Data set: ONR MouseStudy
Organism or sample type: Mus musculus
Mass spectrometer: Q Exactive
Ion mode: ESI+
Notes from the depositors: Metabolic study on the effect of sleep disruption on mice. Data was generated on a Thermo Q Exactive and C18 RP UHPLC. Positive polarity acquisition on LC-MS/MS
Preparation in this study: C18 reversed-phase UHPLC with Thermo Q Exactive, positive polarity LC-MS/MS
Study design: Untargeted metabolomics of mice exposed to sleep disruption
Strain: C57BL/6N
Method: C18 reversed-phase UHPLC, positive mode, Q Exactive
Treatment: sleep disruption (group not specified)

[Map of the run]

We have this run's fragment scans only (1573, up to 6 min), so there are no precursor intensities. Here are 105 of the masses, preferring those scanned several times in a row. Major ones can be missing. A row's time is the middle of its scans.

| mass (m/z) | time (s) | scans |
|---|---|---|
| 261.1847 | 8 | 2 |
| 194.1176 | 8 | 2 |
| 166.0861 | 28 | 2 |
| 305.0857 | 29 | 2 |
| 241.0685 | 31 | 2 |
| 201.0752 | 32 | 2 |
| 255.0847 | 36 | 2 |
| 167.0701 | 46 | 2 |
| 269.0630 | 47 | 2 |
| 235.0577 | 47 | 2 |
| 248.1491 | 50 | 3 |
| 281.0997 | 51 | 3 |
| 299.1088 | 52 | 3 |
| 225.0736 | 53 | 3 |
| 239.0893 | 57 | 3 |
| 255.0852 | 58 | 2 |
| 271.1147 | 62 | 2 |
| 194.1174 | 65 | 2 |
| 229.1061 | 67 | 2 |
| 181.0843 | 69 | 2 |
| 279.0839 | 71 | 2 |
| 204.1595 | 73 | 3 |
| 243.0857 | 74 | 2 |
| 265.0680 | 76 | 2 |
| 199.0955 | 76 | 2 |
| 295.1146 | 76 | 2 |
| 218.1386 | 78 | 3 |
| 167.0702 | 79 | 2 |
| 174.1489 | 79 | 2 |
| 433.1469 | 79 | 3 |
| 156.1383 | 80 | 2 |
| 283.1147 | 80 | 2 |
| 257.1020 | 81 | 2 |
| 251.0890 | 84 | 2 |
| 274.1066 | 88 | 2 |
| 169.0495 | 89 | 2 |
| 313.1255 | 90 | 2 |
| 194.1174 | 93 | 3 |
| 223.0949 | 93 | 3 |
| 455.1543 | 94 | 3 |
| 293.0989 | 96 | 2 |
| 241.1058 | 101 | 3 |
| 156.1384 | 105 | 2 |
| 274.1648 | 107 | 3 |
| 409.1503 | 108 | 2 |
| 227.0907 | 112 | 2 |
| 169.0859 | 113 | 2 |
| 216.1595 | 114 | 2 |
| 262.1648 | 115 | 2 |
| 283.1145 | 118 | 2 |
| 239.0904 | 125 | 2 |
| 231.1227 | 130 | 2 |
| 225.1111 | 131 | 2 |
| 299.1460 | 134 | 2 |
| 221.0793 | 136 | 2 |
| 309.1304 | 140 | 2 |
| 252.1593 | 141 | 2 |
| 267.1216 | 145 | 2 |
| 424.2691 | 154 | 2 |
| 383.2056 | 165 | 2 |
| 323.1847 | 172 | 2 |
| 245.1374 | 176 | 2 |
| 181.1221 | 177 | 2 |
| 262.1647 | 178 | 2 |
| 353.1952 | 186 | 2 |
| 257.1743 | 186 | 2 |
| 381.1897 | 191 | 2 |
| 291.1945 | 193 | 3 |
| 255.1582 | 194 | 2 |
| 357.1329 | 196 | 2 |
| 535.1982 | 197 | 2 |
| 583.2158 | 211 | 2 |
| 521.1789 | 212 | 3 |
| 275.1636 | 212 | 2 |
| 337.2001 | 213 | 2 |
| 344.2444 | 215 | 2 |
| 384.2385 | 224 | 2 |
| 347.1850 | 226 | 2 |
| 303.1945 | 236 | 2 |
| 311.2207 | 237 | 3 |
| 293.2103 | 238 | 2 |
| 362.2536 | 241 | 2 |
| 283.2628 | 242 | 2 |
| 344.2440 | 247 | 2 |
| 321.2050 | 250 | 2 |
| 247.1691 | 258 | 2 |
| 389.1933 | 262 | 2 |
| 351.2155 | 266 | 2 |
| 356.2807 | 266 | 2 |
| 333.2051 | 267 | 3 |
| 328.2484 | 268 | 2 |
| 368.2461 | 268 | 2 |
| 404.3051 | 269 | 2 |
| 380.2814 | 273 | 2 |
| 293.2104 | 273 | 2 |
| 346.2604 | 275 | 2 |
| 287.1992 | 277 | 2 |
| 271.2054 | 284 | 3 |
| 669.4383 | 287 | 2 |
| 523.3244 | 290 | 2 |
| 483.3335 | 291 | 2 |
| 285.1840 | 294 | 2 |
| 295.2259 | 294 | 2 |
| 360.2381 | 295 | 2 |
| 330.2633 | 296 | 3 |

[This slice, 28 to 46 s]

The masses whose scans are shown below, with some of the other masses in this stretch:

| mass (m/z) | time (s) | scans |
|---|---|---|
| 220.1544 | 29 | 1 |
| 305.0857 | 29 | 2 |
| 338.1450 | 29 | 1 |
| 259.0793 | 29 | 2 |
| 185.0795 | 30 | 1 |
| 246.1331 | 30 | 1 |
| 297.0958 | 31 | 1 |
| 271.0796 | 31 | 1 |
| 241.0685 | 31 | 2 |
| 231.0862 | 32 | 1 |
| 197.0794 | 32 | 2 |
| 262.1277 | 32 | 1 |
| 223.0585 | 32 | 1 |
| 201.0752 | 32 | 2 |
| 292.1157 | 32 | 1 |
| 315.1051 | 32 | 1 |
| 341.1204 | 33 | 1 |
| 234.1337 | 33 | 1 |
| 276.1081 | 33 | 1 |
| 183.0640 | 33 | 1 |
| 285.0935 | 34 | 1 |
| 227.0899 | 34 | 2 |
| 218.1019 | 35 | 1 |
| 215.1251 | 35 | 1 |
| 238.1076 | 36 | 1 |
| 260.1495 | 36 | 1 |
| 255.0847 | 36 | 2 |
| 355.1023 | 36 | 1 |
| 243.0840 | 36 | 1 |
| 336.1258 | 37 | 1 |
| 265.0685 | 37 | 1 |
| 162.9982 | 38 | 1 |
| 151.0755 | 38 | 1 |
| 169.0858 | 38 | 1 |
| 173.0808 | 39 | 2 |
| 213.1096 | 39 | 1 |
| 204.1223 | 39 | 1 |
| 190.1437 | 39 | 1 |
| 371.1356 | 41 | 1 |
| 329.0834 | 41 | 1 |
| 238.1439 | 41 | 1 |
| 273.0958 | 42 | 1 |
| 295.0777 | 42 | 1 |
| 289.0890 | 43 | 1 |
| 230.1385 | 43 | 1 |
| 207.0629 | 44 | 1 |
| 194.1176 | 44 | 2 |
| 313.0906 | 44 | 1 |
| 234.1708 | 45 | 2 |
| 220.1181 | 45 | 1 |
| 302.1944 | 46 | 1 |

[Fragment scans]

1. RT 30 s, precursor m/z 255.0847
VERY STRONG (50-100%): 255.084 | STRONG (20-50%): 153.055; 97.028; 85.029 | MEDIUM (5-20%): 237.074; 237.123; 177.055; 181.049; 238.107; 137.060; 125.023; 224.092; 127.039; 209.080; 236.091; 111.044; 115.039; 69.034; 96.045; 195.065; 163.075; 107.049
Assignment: Likely calcium adduct ion: CaC6H19N2O6+.

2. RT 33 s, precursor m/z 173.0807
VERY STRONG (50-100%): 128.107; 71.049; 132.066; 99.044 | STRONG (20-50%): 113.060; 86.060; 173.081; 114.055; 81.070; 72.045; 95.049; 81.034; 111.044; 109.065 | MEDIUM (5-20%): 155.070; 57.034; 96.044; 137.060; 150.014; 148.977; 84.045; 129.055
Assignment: Best ion formula, uncertain: C8H13O4+.
Peak assignments:
  173.081 precursor
  155.070 C8H11O3+ (loss of H2O)
  137.060 C8H9O2+ (loss of 2 H2O)
  129.055 C6H9O3+ (loss of C2H4O)
  113.060 C6H9O2+ (loss of C2H4O2)
  111.044 C6H7O2+ (loss of C2H6O2)
  109.065 C7H9O+ (loss of CH2O2 + H2O)
  99.044 C5H7O2+ (loss of C3H6O2)
  95.049 C6H7O+ (loss of C2H6O3)
  81.070 C6H9+ (loss of C2H4O4)
  81.034 C5H5O+ (loss of C3H8O3)
  71.049 C4H7O+ (loss of C4H6O3)
  57.034 C3H5O+ (loss of C5H8O3)

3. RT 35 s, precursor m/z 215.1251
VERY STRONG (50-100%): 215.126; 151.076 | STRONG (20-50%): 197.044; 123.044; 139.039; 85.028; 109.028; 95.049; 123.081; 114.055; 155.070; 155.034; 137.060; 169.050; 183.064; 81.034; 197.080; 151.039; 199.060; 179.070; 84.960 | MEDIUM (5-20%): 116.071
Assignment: No confident match or formula.

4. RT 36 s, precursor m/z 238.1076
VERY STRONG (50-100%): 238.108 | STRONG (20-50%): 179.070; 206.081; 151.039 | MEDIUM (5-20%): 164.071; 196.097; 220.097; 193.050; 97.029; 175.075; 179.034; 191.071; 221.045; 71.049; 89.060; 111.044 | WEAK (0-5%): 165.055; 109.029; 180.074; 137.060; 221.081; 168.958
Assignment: Ion formula C12H16NO4+; adduct and structure open.
Peak assignments:
  238.108 precursor
  221.081 C12H13O4+ (loss of NH3)
  220.097 C12H14NO3+ (loss of H2O)
  206.081 C11H12NO3+ (loss of CH4O)
  196.097 C10H14NO3+ (loss of C2H2O)
  193.050 C10H9O4+ (loss of C2H7N)
  191.071 C11H11O3+ (loss of CH5NO)
  179.070 C10H11O3+ (loss of C2H5NO)
  179.034 C9H7O4+ (loss of C3H9N)
  175.075 C11H11O2+ (loss of CH5NO2)
  165.055 C9H9O3+ (loss of C3H7NO)
  164.071 C9H10NO2+ (loss of C3H6O2)
  151.039 C8H7O3+ (loss of C4H9NO)
  137.060 C8H9O2+ (loss of C4H7NO2)
  111.044 C6H7O2+ (loss of C6H9NO2)
  109.029 C6H5O2+ (loss of C6H11NO2)
  97.029 C5H5O2+ (loss of C7H11NO2)
  89.060 C4H9O2+ (loss of C8H7NO2)
  71.049 C4H7O+ (loss of C8H9NO3)

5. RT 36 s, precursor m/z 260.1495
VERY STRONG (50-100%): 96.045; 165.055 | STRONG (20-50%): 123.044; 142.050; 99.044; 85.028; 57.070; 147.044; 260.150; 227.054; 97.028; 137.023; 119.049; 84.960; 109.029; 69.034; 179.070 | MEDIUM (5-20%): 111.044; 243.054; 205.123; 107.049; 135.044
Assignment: Best ion formula, uncertain: C12H22NO5+.
Peak assignments:
  260.150 precursor
  179.070 C10H11O3+
  165.055 C9H9O3+
  147.044 C9H7O2+
  142.050 C6H8NO3+ (loss of C6H14O2)
  137.023 C7H5O3+
  135.044 C8H7O2+
  123.044 C7H7O2+
  119.049 C8H7O+
  111.044 C6H7O2+ (loss of C6H15NO3)
  109.029 C6H5O2+
  107.049 C7H7O+
  99.044 C5H7O2+ (loss of C7H15NO3)
  97.028 C5H5O2+ (loss of C7H17NO3)
  96.045 C5H6NO+ (loss of C7H16O4)
  85.028 C4H5O2+ (loss of C8H17NO3)
  69.034 C4H5O+ (loss of C8H17NO4)
  57.070 C4H9+

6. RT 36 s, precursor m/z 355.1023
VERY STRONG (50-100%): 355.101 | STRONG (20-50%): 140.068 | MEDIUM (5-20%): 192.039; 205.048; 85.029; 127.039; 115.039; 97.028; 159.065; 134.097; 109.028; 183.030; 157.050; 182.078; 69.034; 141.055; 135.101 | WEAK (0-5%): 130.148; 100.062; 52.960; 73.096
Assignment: Best ion formula, uncertain: C16H19O9+. This scan alone may not settle the call.
Peak assignments:
  355.101 precursor
  205.048 C11H9O4+ (loss of C5H10O5)
  183.030 C8H7O5+ (loss of C8H12O4)
  159.065 C7H11O4+ (loss of C9H8O5)
  157.050 C7H9O4+ (loss of C9H10O5)
  141.055 C7H9O3+
  127.039 C6H7O3+
  115.039 C5H7O3+
  109.028 C6H5O2+
  97.028 C5H5O2+
  85.029 C4H5O2+
  69.034 C4H5O+
Ranked candidates for C16H18O9 [M+H]+:
  Cc1cc(=O)c2ccc(O)c(OC3OC(CO)C(O)C(O)C3O)c2o1, p=6%
  C=Cc1oc2c(O)c(OC3OC(CO)C(O)C(O)C3O)ccc2c1O, p=4%
  CC=C1Oc2c(ccc(OC3OC(CO)C(O)C(O)C3O)c2O)C1=O, p=3%
  none of these, p=87%

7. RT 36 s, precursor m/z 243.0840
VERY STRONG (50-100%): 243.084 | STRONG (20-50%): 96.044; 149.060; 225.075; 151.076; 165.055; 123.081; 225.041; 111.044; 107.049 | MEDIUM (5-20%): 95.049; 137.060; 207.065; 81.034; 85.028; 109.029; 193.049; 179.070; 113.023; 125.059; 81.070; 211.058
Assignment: Neutral losses: H2O to 225.075, CH4O to 211.058, 2 H2O to 207.065. By mass alone: 85.028 C4H5O2+, 81.070 C6H9+.

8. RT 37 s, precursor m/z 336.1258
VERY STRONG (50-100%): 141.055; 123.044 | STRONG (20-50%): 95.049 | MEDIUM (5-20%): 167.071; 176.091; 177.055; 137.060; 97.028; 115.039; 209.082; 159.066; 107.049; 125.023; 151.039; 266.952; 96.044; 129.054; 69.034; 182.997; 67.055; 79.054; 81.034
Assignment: Likely formula C13H18O9 ([M+NH4]+, ion C13H22NO9+).
Peak assignments:
  209.082 C11H13O4+
  177.055 C10H9O3+
  176.091 C7H14NO4+ (loss of C6H8O5)
  167.071 C9H11O3+ (loss of C4H11NO6)
  159.066 C7H11O4+ (loss of C6H11NO5)
  151.039 C8H7O3+
  141.055 C7H9O3+ (loss of C6H13NO6)
  137.060 C8H9O2+ (loss of C5H13NO7)
  129.054 C6H9O3+
  125.023 C6H5O3+
  123.044 C7H7O2+
  115.039 C5H7O3+
  107.049 C7H7O+
  97.028 C5H5O2+
  95.049 C6H7O+
  81.034 C5H5O+
  79.054 C6H7+
  69.034 C4H5O+
  67.055 C5H7+

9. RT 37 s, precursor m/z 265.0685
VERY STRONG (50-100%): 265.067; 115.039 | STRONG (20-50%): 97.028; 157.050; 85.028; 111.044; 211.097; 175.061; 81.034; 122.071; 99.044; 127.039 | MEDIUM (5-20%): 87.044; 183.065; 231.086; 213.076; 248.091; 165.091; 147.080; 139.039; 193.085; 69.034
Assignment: Best ion formula, uncertain: C11H14NaO6+. Another ion of the same compound would help confirm this.
Peak assignments:
  265.067 precursor
  213.076 C10H13O5+ (loss of CHNaO)
  183.065 C9H11O4+ (loss of C2H3NaO2)
  175.061 C7H11O5+ (loss of C4H3NaO)
  157.050 C7H9O4+ (loss of C4H5NaO2)
  147.080 C10H11O+ (loss of CH3NaO5)
  139.039 C7H7O3+ (loss of C4H7NaO3)
  127.039 C6H7O3+ (loss of C5H7NaO3)
  115.039 C5H7O3+ (loss of C6H7NaO3)
  111.044 C6H7O2+ (loss of C5H7NaO4)
  99.044 C5H7O2+ (loss of C6H7NaO4)
  97.028 C5H5O2+ (loss of C6H9NaO4)
  87.044 C4H7O2+ (loss of C7H7NaO4)
  85.028 C4H5O2+ (loss of C7H9NaO4)
  81.034 C5H5O+ (loss of C6H9NaO5)
  69.034 C4H5O+ (loss of C7H9NaO5)

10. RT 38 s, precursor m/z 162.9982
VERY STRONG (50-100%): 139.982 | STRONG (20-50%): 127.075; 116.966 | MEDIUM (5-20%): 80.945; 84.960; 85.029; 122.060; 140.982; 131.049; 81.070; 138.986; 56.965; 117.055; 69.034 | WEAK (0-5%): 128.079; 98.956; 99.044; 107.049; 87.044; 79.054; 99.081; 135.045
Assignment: Reads as inorganic or metal-containing ion. This scan alone may not settle the call.

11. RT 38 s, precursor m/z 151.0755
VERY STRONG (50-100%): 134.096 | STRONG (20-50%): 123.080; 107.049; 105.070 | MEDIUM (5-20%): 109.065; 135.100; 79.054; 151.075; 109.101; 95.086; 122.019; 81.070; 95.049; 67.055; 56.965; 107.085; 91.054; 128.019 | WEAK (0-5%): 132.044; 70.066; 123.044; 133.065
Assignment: Likely formula C9H10O2 ([M+H]+, ion C9H11O2+). Some main peaks are unassigned, so the spectrum may be mixed.

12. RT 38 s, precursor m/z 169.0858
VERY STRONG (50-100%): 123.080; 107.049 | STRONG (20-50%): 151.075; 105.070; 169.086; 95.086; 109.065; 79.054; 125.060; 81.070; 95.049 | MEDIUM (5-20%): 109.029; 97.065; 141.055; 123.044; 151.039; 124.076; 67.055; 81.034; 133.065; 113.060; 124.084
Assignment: Ion formula C9H13O3+; adduct and structure open.
Peak assignments:
  169.086 precursor
  151.075 C9H11O2+ (loss of H2O)
  141.055 C7H9O3+ (loss of C2H4)
  133.065 C9H9O+ (loss of 2 H2O)
  125.060 C7H9O2+ (loss of C2H4O)
  123.080 C8H11O+ (loss of CH2O2)
  123.044 C7H7O2+ (loss of C2H6O)
  113.060 C6H9O2+ (loss of C3H4O)
  109.065 C7H9O+ (loss of C2H4O2)
  109.029 C6H5O2+ (loss of C3H8O)
  107.049 C7H7O+ (loss of C2H6O2)
  105.070 C8H9+ (loss of CH2O2 + H2O)
  97.065 C6H9O+ (loss of C3H4O2)
  95.086 C7H11+ (loss of C2H2O3)
  95.049 C6H7O+ (loss of C3H6O2)
  81.070 C6H9+ (loss of C3H4O3)
  81.034 C5H5O+ (loss of C4H8O2)
  79.054 C6H7+ (loss of C3H6O3)
  67.055 C5H7+ (loss of C4H6O3)

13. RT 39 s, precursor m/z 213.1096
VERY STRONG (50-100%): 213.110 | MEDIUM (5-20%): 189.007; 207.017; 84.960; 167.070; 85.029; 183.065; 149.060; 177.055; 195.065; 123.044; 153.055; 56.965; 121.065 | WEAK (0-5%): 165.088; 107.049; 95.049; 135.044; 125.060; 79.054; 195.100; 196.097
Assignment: Neutral losses: H2O to 195.100.

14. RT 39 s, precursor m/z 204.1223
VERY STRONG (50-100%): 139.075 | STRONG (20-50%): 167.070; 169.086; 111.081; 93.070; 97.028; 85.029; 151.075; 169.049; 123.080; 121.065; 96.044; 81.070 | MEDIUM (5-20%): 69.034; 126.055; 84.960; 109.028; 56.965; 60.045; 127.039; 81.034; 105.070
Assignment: Best ion formula, uncertain: C9H18NO4+.
Peak assignments:
  169.086 C9H13O3+ (loss of H2O + NH3)
  151.075 C9H11O2+ (loss of 2 H2O + NH3)
  139.075 C8H11O2+
  127.039 C6H7O3+
  126.055 C6H8NO2+
  123.080 C8H11O+
  121.065 C8H9O+
  111.081 C7H11O+ (loss of C2H7NO3)
  109.028 C6H5O2+
  105.070 C8H9+
  97.028 C5H5O2+
  96.044 C5H6NO+
  93.070 C7H9+
  85.029 C4H5O2+ (loss of C5H13NO2)
  81.070 C6H9+ (loss of C3H9NO4)
  81.034 C5H5O+
  69.034 C4H5O+ (loss of C5H13NO3)
  60.045 C2H6NO+ (loss of C7H12O3)

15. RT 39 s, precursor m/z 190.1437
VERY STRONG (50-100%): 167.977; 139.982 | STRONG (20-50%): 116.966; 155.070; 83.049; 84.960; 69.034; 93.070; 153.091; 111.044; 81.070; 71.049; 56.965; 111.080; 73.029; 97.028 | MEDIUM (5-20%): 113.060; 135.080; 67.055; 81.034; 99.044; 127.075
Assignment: Best ion formula, uncertain: C9H20NO3+.

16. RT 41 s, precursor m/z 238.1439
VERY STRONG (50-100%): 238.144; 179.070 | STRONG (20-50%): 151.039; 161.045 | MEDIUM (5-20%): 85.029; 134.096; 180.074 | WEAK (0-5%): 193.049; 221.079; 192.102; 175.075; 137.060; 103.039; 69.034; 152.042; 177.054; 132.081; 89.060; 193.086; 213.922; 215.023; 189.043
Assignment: Neutral losses: C3H9N to 179.070. By mass alone: 134.096 C9H12N+, 85.029 C4H5O2+.

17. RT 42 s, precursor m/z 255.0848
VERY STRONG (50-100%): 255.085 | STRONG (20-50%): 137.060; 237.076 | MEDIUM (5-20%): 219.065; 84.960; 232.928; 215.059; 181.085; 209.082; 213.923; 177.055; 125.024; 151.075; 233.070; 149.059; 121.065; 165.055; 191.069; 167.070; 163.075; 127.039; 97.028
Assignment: Best ion formula, uncertain: C10H16NaO6+. Another ion of the same compound would help confirm this.

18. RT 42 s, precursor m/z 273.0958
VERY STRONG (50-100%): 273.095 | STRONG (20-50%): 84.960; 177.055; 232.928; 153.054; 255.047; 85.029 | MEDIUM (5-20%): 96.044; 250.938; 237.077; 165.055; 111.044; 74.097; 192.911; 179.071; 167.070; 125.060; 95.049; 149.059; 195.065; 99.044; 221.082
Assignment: Best ion formula, uncertain: C12H17O7+.
Peak assignments:
  273.095 precursor
  237.077 C12H13O5+ (loss of 2 H2O)
  195.065 C10H11O4+ (loss of C2H6O3)
  179.071 C10H11O3+ (loss of C2H6O4)
  177.055 C10H9O3+
  167.070 C9H11O3+ (loss of C3H6O4)
  165.055 C9H9O3+ (loss of C3H8O4)
  153.054 C8H9O3+ (loss of C4H8O4)
  149.059 C9H9O2+ (loss of C3H8O5)
  125.060 C7H9O2+ (loss of C5H8O5)
  111.044 C6H7O2+ (loss of C6H10O5)
  99.044 C5H7O2+ (loss of C7H10O5)
  95.049 C6H7O+ (loss of C6H10O6)
  85.029 C4H5O2+ (loss of C8H12O5)

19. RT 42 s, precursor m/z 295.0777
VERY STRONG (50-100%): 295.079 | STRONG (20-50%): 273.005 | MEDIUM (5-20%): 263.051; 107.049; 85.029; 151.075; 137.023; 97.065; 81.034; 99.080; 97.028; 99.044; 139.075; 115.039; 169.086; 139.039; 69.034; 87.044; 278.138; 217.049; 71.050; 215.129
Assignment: Best ion formula, uncertain: C12H16NaO7+. This scan alone may not settle the call.
Peak assignments:
  295.079 precursor
  263.051 C11H12NaO6+ (loss of CH4O)
  217.049 C12H9O4+
  169.086 C9H13O3+ (loss of C3H3NaO4)
  151.075 C9H11O2+ (loss of C3H5NaO5)
  139.075 C8H11O2+ (loss of C4H5NaO5)
  139.039 C7H7O3+ (loss of C5H9NaO4)
  137.023 C7H5O3+ (loss of C5H11NaO4)
  115.039 C5H7O3+ (loss of C7H9NaO4)
  107.049 C7H7O+ (loss of C5H9NaO6)
  99.080 C6H11O+ (loss of C6H5NaO6)
  99.044 C5H7O2+ (loss of C7H9NaO5)
  97.065 C6H9O+ (loss of C6H7NaO6)
  97.028 C5H5O2+ (loss of C7H11NaO5)
  87.044 C4H7O2+
  85.029 C4H5O2+
  81.034 C5H5O+
  71.050 C4H7O+
  69.034 C4H5O+
Ranked candidates for C12H16O7 [M+Na]+:
  Arbutin, OCC1OC(Oc2ccc(O)cc2)C(O)C(O)C1O, p=16%
  Pyrocatechol monoglucoside, OCC1OC(Oc2ccccc2O)C(O)C(O)C1O, p=3%
  none of these, p=81%

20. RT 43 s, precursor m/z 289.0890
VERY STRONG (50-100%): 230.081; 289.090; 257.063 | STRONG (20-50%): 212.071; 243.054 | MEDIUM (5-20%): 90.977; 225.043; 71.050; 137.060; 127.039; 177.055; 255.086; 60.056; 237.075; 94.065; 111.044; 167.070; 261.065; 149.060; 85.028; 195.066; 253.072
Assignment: Best ion formula, uncertain: C12H17O8+. This scan alone may not settle the call.

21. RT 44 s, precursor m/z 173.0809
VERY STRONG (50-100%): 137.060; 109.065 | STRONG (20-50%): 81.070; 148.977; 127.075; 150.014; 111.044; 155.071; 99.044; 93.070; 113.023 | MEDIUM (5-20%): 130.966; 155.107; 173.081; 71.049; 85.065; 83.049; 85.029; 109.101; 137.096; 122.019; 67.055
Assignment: Likely formula C8H12O4 ([M+H]+, ion C8H13O4+).
Peak assignments:
  173.081 precursor
  155.071 C8H11O3+ (loss of H2O)
  137.060 C8H9O2+ (loss of 2 H2O)
  127.075 C7H11O2+ (loss of CH2O2)
  113.023 C5H5O3+ (loss of C3H8O)
  111.044 C6H7O2+ (loss of C2H6O2)
  109.065 C7H9O+ (loss of CH2O2 + H2O)
  99.044 C5H7O2+ (loss of C3H6O2)
  93.070 C7H9+ (loss of CH4O4)
  85.065 C5H9O+ (loss of C3H4O3)
  85.029 C4H5O2+ (loss of C4H8O2)
  83.049 C5H7O+ (loss of C3H6O3)
  81.070 C6H9+ (loss of C2H4O4)
  71.049 C4H7O+ (loss of C4H6O3)
  67.055 C5H7+ (loss of C3H6O4)

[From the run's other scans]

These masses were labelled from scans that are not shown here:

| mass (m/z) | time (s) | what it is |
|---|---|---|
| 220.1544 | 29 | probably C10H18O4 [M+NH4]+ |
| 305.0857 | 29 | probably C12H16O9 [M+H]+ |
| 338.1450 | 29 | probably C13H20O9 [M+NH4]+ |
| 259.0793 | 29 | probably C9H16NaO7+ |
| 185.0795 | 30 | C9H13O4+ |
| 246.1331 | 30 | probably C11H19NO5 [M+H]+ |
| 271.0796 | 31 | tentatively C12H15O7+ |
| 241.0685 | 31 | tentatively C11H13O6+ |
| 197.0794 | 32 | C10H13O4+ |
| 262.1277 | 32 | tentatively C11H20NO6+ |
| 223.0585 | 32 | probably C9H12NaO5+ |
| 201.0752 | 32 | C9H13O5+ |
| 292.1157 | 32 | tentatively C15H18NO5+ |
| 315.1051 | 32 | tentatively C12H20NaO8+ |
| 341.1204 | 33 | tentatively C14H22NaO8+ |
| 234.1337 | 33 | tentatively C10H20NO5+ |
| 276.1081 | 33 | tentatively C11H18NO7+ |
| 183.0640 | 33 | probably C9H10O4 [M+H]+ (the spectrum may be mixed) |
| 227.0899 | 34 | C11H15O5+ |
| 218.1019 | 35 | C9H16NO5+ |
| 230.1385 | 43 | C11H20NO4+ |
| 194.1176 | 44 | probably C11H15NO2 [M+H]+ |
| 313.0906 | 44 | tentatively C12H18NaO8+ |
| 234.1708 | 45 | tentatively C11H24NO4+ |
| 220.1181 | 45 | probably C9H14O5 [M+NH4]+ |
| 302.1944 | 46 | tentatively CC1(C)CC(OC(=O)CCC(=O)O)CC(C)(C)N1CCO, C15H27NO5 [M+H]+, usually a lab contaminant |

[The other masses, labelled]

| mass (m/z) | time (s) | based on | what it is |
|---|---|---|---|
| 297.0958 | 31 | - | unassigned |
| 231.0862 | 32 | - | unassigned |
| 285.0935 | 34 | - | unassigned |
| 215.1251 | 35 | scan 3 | unassigned |
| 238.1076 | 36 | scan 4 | C12H16NO4+ |
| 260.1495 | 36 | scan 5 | tentatively C12H22NO5+ |
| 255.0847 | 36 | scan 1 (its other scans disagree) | probably a calcium adduct ion |
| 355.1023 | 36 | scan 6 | tentatively C16H19O9+ |
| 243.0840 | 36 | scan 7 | unassigned |
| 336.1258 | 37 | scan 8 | probably C13H18O9 [M+NH4]+ |
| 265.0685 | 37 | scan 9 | tentatively C11H14NaO6+ |
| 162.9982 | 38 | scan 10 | probably an inorganic or metal-containing ion |
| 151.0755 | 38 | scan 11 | probably C9H10O2 [M+H]+ (the spectrum may be mixed) |
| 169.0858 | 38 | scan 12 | C9H13O3+ |
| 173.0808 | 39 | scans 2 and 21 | probably C8H12O4 [M+H]+ |
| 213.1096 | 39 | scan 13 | unassigned |
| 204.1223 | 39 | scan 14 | tentatively C9H18NO4+ |
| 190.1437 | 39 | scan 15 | tentatively C9H20NO3+ |
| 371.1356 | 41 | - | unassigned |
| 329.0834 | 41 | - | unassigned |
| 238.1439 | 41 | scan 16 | unassigned |
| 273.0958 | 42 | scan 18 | tentatively C12H17O7+ |
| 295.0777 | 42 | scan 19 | tentatively C12H16NaO7+ |
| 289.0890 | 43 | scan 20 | tentatively C12H17O8+ |
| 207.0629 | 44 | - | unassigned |